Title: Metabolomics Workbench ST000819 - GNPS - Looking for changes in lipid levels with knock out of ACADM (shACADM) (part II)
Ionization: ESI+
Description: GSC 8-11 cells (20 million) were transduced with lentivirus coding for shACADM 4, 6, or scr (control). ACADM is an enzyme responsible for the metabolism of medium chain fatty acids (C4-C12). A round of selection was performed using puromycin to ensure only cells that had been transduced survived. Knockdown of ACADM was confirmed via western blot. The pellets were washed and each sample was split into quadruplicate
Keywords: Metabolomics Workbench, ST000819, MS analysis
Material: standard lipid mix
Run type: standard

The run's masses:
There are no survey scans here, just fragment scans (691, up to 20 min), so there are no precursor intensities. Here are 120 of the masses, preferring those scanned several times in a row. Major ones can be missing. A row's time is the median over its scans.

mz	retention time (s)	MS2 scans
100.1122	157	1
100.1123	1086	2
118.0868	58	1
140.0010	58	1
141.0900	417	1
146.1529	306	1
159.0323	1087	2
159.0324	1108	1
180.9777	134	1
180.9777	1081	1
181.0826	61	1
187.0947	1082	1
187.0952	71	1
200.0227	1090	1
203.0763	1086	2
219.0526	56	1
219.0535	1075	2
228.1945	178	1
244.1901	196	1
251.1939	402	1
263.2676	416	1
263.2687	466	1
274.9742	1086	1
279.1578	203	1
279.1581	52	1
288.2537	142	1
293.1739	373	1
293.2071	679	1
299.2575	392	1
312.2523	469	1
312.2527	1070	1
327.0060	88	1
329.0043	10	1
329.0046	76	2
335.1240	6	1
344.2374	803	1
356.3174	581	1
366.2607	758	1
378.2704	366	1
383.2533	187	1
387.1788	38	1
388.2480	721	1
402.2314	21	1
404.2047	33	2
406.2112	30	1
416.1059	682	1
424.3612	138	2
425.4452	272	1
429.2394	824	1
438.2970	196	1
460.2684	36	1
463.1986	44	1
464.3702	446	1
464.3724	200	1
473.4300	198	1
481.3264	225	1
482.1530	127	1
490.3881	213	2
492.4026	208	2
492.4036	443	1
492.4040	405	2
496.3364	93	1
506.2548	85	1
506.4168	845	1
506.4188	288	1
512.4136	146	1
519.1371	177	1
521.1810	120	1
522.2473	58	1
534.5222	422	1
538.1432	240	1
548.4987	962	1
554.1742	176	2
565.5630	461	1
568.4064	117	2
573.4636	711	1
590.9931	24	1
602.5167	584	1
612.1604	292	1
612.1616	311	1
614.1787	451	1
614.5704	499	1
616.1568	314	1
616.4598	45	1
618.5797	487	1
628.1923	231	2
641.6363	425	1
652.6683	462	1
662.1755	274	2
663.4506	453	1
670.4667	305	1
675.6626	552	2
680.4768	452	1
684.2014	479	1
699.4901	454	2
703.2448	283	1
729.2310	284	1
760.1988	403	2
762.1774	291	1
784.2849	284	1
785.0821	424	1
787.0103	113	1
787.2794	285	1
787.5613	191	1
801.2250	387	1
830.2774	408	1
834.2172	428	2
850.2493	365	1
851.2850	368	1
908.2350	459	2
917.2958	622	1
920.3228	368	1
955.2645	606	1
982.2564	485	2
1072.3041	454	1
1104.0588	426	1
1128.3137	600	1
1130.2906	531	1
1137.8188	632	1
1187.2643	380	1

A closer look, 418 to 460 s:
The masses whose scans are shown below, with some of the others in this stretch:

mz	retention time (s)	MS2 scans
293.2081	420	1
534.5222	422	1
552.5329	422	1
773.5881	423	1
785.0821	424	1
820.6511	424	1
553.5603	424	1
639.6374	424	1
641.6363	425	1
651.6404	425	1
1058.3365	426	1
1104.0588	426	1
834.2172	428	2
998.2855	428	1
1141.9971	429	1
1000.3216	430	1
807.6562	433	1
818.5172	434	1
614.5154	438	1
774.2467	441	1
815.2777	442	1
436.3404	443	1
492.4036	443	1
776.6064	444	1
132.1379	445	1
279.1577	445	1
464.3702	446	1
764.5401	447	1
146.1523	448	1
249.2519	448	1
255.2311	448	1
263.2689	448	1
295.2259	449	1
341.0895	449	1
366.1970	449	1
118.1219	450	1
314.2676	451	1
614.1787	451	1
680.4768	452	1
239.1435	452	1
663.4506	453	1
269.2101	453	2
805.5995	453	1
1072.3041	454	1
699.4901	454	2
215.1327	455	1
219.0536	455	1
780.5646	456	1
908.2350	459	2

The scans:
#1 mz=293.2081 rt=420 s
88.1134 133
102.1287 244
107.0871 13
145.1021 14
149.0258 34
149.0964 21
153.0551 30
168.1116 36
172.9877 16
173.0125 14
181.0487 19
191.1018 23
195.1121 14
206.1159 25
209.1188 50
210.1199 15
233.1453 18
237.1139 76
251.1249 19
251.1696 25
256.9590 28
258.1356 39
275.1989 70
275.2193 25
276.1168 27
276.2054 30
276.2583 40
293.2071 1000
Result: Mass differences fit H2O to 275.1989. Formula: undetermined. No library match.

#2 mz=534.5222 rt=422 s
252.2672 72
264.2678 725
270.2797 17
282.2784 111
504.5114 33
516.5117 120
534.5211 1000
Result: Ion formula C35H68NO2+; adduct and structure open. Class: Sphingolipids.
Peaks: 534.5211 precursor; 516.5117 C35H66NO+; 504.5114 C34H66NO+; 282.2784 C18H36NO+; 264.2678 C18H34N+; 252.2672 C17H34N+

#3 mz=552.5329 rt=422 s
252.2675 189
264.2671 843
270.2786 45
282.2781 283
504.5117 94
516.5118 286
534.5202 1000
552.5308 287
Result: [M+H]+ of Cer 18:1;O2/17:0, C35H69NO3 (rule-based lipid annotation).
Peaks: 552.5308 precursor; 534.5202 C35H68NO2+; 516.5118 C35H66NO+; 504.5117 C34H66NO+; 282.2781 C18H36NO+; 270.2786 C17H36NO+; 264.2671 C18H34N+; 252.2675 C17H34N+

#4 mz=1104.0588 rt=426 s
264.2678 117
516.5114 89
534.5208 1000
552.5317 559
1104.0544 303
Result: Appears at about the same time as scan 3, and the two masses fit one molecule, C35H69NO3, as [M+H]+ there and [2M+H]+ here. The ion is then C70H139N2O6+.

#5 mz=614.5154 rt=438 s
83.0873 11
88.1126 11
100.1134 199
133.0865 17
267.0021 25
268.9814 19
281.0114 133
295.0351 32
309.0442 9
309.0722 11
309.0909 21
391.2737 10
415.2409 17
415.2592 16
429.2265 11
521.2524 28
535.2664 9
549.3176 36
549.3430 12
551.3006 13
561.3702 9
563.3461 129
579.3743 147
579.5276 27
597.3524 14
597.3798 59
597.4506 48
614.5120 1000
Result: Small ions: 133.0865 C6H13O3+, 88.1126 C5H14N+. Formula: undetermined. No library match.

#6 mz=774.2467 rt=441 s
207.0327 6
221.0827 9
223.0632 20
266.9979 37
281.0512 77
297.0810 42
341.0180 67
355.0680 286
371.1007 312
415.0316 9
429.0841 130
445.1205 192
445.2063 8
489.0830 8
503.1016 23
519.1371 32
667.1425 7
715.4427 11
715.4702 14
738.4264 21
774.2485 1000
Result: Formula: undetermined. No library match. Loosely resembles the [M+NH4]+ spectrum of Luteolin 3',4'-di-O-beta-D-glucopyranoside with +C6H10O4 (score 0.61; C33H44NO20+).

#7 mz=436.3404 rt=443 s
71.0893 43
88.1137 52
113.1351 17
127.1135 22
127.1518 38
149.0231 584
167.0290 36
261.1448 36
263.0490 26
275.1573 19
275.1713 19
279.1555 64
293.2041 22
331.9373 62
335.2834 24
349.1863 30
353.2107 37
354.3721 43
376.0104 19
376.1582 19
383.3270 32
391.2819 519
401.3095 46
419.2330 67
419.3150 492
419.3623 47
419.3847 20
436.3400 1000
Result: Ion formula C26H46NO4+; adduct and structure open. Class: Benzene and substituted derivatives.
Candidates for C26H42O4 [M+NH4]+, with the chance of each: Diisononyl phthalate, CC(C)CCCCCCOC(=O)c1ccccc1C(=O)OCCCCCCC(C)C, p=0.25; Dinonyl phthalate, CCCCCCCCCOC(=O)c1ccccc1C(=O)OCCCCCCCCC, p=0.08; Octyl decyl phthalate, CCCCCCCCCCOC(=O)c1ccccc1C(=O)OCCCCCCCC, p=0.07; 2-(16-methylheptadecoxycarbonyl)benzoic acid, CC(C)CCCCCCCCCCCCCCCOC(=O)c1ccccc1C(=O)O, p=0.06; 2-(16-methylheptadecan-3-yloxycarbonyl)benzoic acid, CCC(CCCCCCCCCCCCC(C)C)OC(=O)c1ccccc1C(=O)O, p=0.05; not listed, p=0.49
Peaks: 436.3400 precursor; 419.3150 C26H43O4+; 391.2819 C24H39O4+; 149.0231 C8H5O3+

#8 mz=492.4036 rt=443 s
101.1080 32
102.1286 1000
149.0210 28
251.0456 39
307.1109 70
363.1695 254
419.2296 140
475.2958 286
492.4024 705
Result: Ion formula probably C30H54NO4+. This spectrum alone may not be enough to confirm it.

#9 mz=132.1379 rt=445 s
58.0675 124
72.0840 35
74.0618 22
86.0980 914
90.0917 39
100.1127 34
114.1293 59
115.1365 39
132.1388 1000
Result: Ion formula C7H18NO+; adduct and structure open. This scan alone may not settle the call. Some main peaks are unassigned, so the spectrum may be mixed.

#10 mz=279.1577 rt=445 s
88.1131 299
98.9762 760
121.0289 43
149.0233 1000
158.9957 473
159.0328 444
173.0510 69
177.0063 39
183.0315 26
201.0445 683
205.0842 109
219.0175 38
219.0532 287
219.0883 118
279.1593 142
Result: Reads as calcium adduct ion (CaC10H27N2O4+).

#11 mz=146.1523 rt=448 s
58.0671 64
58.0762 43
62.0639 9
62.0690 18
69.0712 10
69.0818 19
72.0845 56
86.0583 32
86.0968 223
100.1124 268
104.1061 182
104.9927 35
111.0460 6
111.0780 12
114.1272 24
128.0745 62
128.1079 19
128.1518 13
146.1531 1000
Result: Mass differences fit C3H6 to 104.1061. Small ions: 114.1272 C7H16N+, 104.1061 C5H14NO+, 100.1124 C6H14N+, 86.0968 C5H12N+. Formula: undetermined. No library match.

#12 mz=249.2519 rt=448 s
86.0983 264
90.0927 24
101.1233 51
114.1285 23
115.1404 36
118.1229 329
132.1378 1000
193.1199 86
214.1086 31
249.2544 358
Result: Small ions: 132.1378 C7H18NO+. Formula: undetermined. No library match.

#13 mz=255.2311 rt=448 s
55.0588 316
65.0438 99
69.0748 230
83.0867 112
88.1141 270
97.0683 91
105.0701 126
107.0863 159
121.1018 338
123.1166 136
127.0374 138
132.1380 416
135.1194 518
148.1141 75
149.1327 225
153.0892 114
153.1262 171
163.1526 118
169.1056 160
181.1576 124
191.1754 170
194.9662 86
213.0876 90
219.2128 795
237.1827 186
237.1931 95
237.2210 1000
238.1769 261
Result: Mass differences fit H2O to 237.2210. Small ions: 123.1166 C9H15+. Formula: undetermined. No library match.

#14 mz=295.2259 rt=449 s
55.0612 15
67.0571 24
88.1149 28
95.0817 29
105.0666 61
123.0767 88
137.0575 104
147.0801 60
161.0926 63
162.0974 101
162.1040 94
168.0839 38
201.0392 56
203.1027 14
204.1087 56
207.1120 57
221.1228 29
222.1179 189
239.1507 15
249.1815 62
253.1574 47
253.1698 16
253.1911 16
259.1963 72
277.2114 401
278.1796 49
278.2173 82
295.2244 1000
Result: Ion formula probably C18H31O3+.

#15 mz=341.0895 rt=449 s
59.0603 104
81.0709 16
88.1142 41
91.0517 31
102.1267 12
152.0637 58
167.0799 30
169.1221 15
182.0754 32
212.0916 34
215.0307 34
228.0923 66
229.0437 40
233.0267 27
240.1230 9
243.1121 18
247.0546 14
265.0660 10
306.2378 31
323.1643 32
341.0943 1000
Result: Mass differences fit H3PO4 to 243.1121. Small ions: 169.1221 C10H17O2+, 102.1267 C6H16N+, 59.0603 C2H7N2+. Formula: undetermined. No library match.

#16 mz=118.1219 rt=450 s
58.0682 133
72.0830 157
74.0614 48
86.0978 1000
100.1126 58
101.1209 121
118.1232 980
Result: Ion formula probably C6H16NO+. This spectrum alone may not be enough to confirm it.

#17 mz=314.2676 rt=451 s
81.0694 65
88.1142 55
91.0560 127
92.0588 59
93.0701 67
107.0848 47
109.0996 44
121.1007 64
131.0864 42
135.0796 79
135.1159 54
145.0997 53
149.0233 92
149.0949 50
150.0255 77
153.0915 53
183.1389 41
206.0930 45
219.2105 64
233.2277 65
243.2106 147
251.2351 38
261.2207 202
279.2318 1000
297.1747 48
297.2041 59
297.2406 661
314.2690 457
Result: C18H36NO3+; most likely C18H32O3 as [M+NH4]+. No structure assigned.
Peaks: 314.2690 precursor; 297.2406 C18H33O3+; 279.2318 C18H31O2+; 261.2207 C18H29O+; 243.2106 C18H27+; 219.2105 C16H27+; 149.0949 C10H13O+; 135.1159 C10H15+; 135.0796 C9H11O+; 121.1007 C9H13+; 107.0848 C8H11+; 93.0701 C7H9+; 81.0694 C6H9+

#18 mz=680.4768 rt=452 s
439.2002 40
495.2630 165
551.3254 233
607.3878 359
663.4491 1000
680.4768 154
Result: [M+NH4]+ of C42H63O4P; probably Tris(2,4-di-tert-butylphenyl)phosphate, CC(C)(C)c1ccc(OP(=O)(Oc2ccc(C(C)(C)C)cc2C(C)(C)C)Oc2ccc(C(C)(C)C)cc2C(C)(C)C)c(C(C)(C)C)c1 or a near isomer. Class: Organic phosphoric acids and derivatives.
Candidates for C42H63O4P [M+NH4]+, with the chance of each: Tris(2,4-di-tert-butylphenyl)phosphate, CC(C)(C)c1ccc(OP(=O)(Oc2ccc(C(C)(C)C)cc2C(C)(C)C)Oc2ccc(C(C)(C)C)cc2C(C)(C)C)c(C(C)(C)C)c1, p=0.45; tris(3,5-ditert-butylphenyl) phosphate, CC(C)(C)c1cc(OP(=O)(Oc2cc(C(C)(C)C)cc(C(C)(C)C)c2)Oc2cc(C(C)(C)C)cc(C(C)(C)C)c2)cc(C(C)(C)C)c1, p=0.04; not listed, p=0.51
Peaks: 680.4768 precursor; 663.4491 C42H64O4P+; 607.3878 C38H56O4P+; 551.3254 C34H48O4P+; 495.2630 C30H40O4P+

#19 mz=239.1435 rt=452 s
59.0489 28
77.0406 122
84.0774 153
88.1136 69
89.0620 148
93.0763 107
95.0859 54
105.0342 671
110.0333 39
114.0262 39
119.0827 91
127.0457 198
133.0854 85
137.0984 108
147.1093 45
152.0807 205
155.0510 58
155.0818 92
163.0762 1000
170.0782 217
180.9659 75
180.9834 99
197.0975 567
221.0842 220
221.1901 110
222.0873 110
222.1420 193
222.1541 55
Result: Mass differences fit C3H6 to 197.0975. Small ions: 95.0859 C7H11+. Formula: undetermined. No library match.

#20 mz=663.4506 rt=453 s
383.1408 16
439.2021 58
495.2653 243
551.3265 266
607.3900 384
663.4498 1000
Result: Elutes with scan 18, and the two masses fit one molecule, C42H63O4P, as [M+NH4]+ there and [M+H]+ here. Putatively Tris(2,4-di-tert-butylphenyl)phosphate (C42H63O4P, [M+H]+): CC(C)(C)c1ccc(OP(=O)(Oc2ccc(C(C)(C)C)cc2C(C)(C)C)Oc2ccc(C(C)(C)C)cc2C(C)(C)C)c(C(C)(C)C)c1. Belongs to Organic acids and derivatives > Organic phosphoric acids and derivatives.
Peaks: 663.4498 precursor; 607.3900 C38H56O4P+; 551.3265 C34H48O4P+; 495.2653 C30H40O4P+; 439.2021 C26H32O4P+; 383.1408 C22H24O4P+

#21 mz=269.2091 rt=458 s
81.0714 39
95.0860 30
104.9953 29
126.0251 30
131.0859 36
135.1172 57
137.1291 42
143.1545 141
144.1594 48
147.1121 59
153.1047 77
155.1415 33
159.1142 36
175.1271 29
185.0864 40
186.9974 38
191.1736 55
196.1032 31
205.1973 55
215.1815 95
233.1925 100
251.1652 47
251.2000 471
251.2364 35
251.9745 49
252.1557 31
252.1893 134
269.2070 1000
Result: Mass differences fit H2O to 251.2000. Tentative formulas, best first: C16H29O3+, score 0.57. Top candidate: [M+H]+ of C16H28O3. Assuming C16H29O3+: fragment formulas: 251.2000 C16H27O2+, 135.1172 C10H15+, 131.0859 C10H11+, 95.0860 C7H11+. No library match.

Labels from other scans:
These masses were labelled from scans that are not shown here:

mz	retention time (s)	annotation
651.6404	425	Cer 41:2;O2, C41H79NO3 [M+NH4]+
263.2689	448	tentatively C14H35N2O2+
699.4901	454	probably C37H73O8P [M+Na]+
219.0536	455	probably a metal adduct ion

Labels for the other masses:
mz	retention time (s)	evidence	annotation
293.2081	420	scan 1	unknown
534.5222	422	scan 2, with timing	probably [M+H-H2O]+ of the molecule that gives 552.5329 (Cer 18:1;O2/17:0)
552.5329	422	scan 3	Cer 18:1;O2/17:0, C35H69NO3 [M+H]+
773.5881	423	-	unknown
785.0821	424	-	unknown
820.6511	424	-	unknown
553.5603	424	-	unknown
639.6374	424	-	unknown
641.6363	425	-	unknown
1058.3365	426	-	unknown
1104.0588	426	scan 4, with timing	probably [2M+H]+ of the molecule that gives 552.5329 (Cer 18:1;O2/17:0)
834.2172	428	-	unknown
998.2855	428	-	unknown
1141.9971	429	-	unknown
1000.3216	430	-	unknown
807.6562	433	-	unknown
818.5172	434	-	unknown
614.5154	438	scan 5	unknown
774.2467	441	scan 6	unknown
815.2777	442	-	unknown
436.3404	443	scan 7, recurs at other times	C26H46NO4+ (perhaps background, or a peak's tail)
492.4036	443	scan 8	tentatively C30H54NO4+
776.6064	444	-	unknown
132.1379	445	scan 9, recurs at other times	probably C7H18NO+ (the spectrum may be mixed) (perhaps background, or a peak's tail)
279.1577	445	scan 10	probably a calcium adduct ion
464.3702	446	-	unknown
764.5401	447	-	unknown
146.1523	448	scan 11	unknown
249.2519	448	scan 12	unknown
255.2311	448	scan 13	unknown
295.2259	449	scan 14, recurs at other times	tentatively C18H31O3+ (perhaps background, or a peak's tail)
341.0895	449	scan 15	unknown
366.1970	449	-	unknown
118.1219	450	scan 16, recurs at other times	tentatively C6H16NO+ (perhaps background, or a peak's tail)
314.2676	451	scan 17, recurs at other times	probably C18H32O3 [M+NH4]+ (perhaps background, or a peak's tail)
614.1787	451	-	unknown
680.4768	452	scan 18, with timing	probably [M+NH4]+ of the molecule that gives 663.4506 (putatively Tris(2,4-di-tert-butylphenyl)phosphate), usually a lab contaminant
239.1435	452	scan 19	unknown
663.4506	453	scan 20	putatively Tris(2,4-di-tert-butylphenyl)phosphate, C42H63O4P [M+H]+, usually a lab contaminant
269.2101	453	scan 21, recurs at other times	unknown (perhaps background, or a peak's tail)
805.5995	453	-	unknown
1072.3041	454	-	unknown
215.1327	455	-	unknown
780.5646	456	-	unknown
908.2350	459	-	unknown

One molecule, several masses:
- At 422 s, 3 masses probably come from one molecule, Cer 18:1;O2/17:0 (C35H69NO3): 552.5329 [M+H]+, 534.5222 [M+H-H2O]+ and 1104.0588 [2M+H]+.
- At 453 s, 2 masses probably come from one molecule, putatively Tris(2,4-di-tert-butylphenyl)phosphate (C42H63O4P), usually a lab contaminant: 663.4506 [M+H]+ and 680.4768 [M+NH4]+.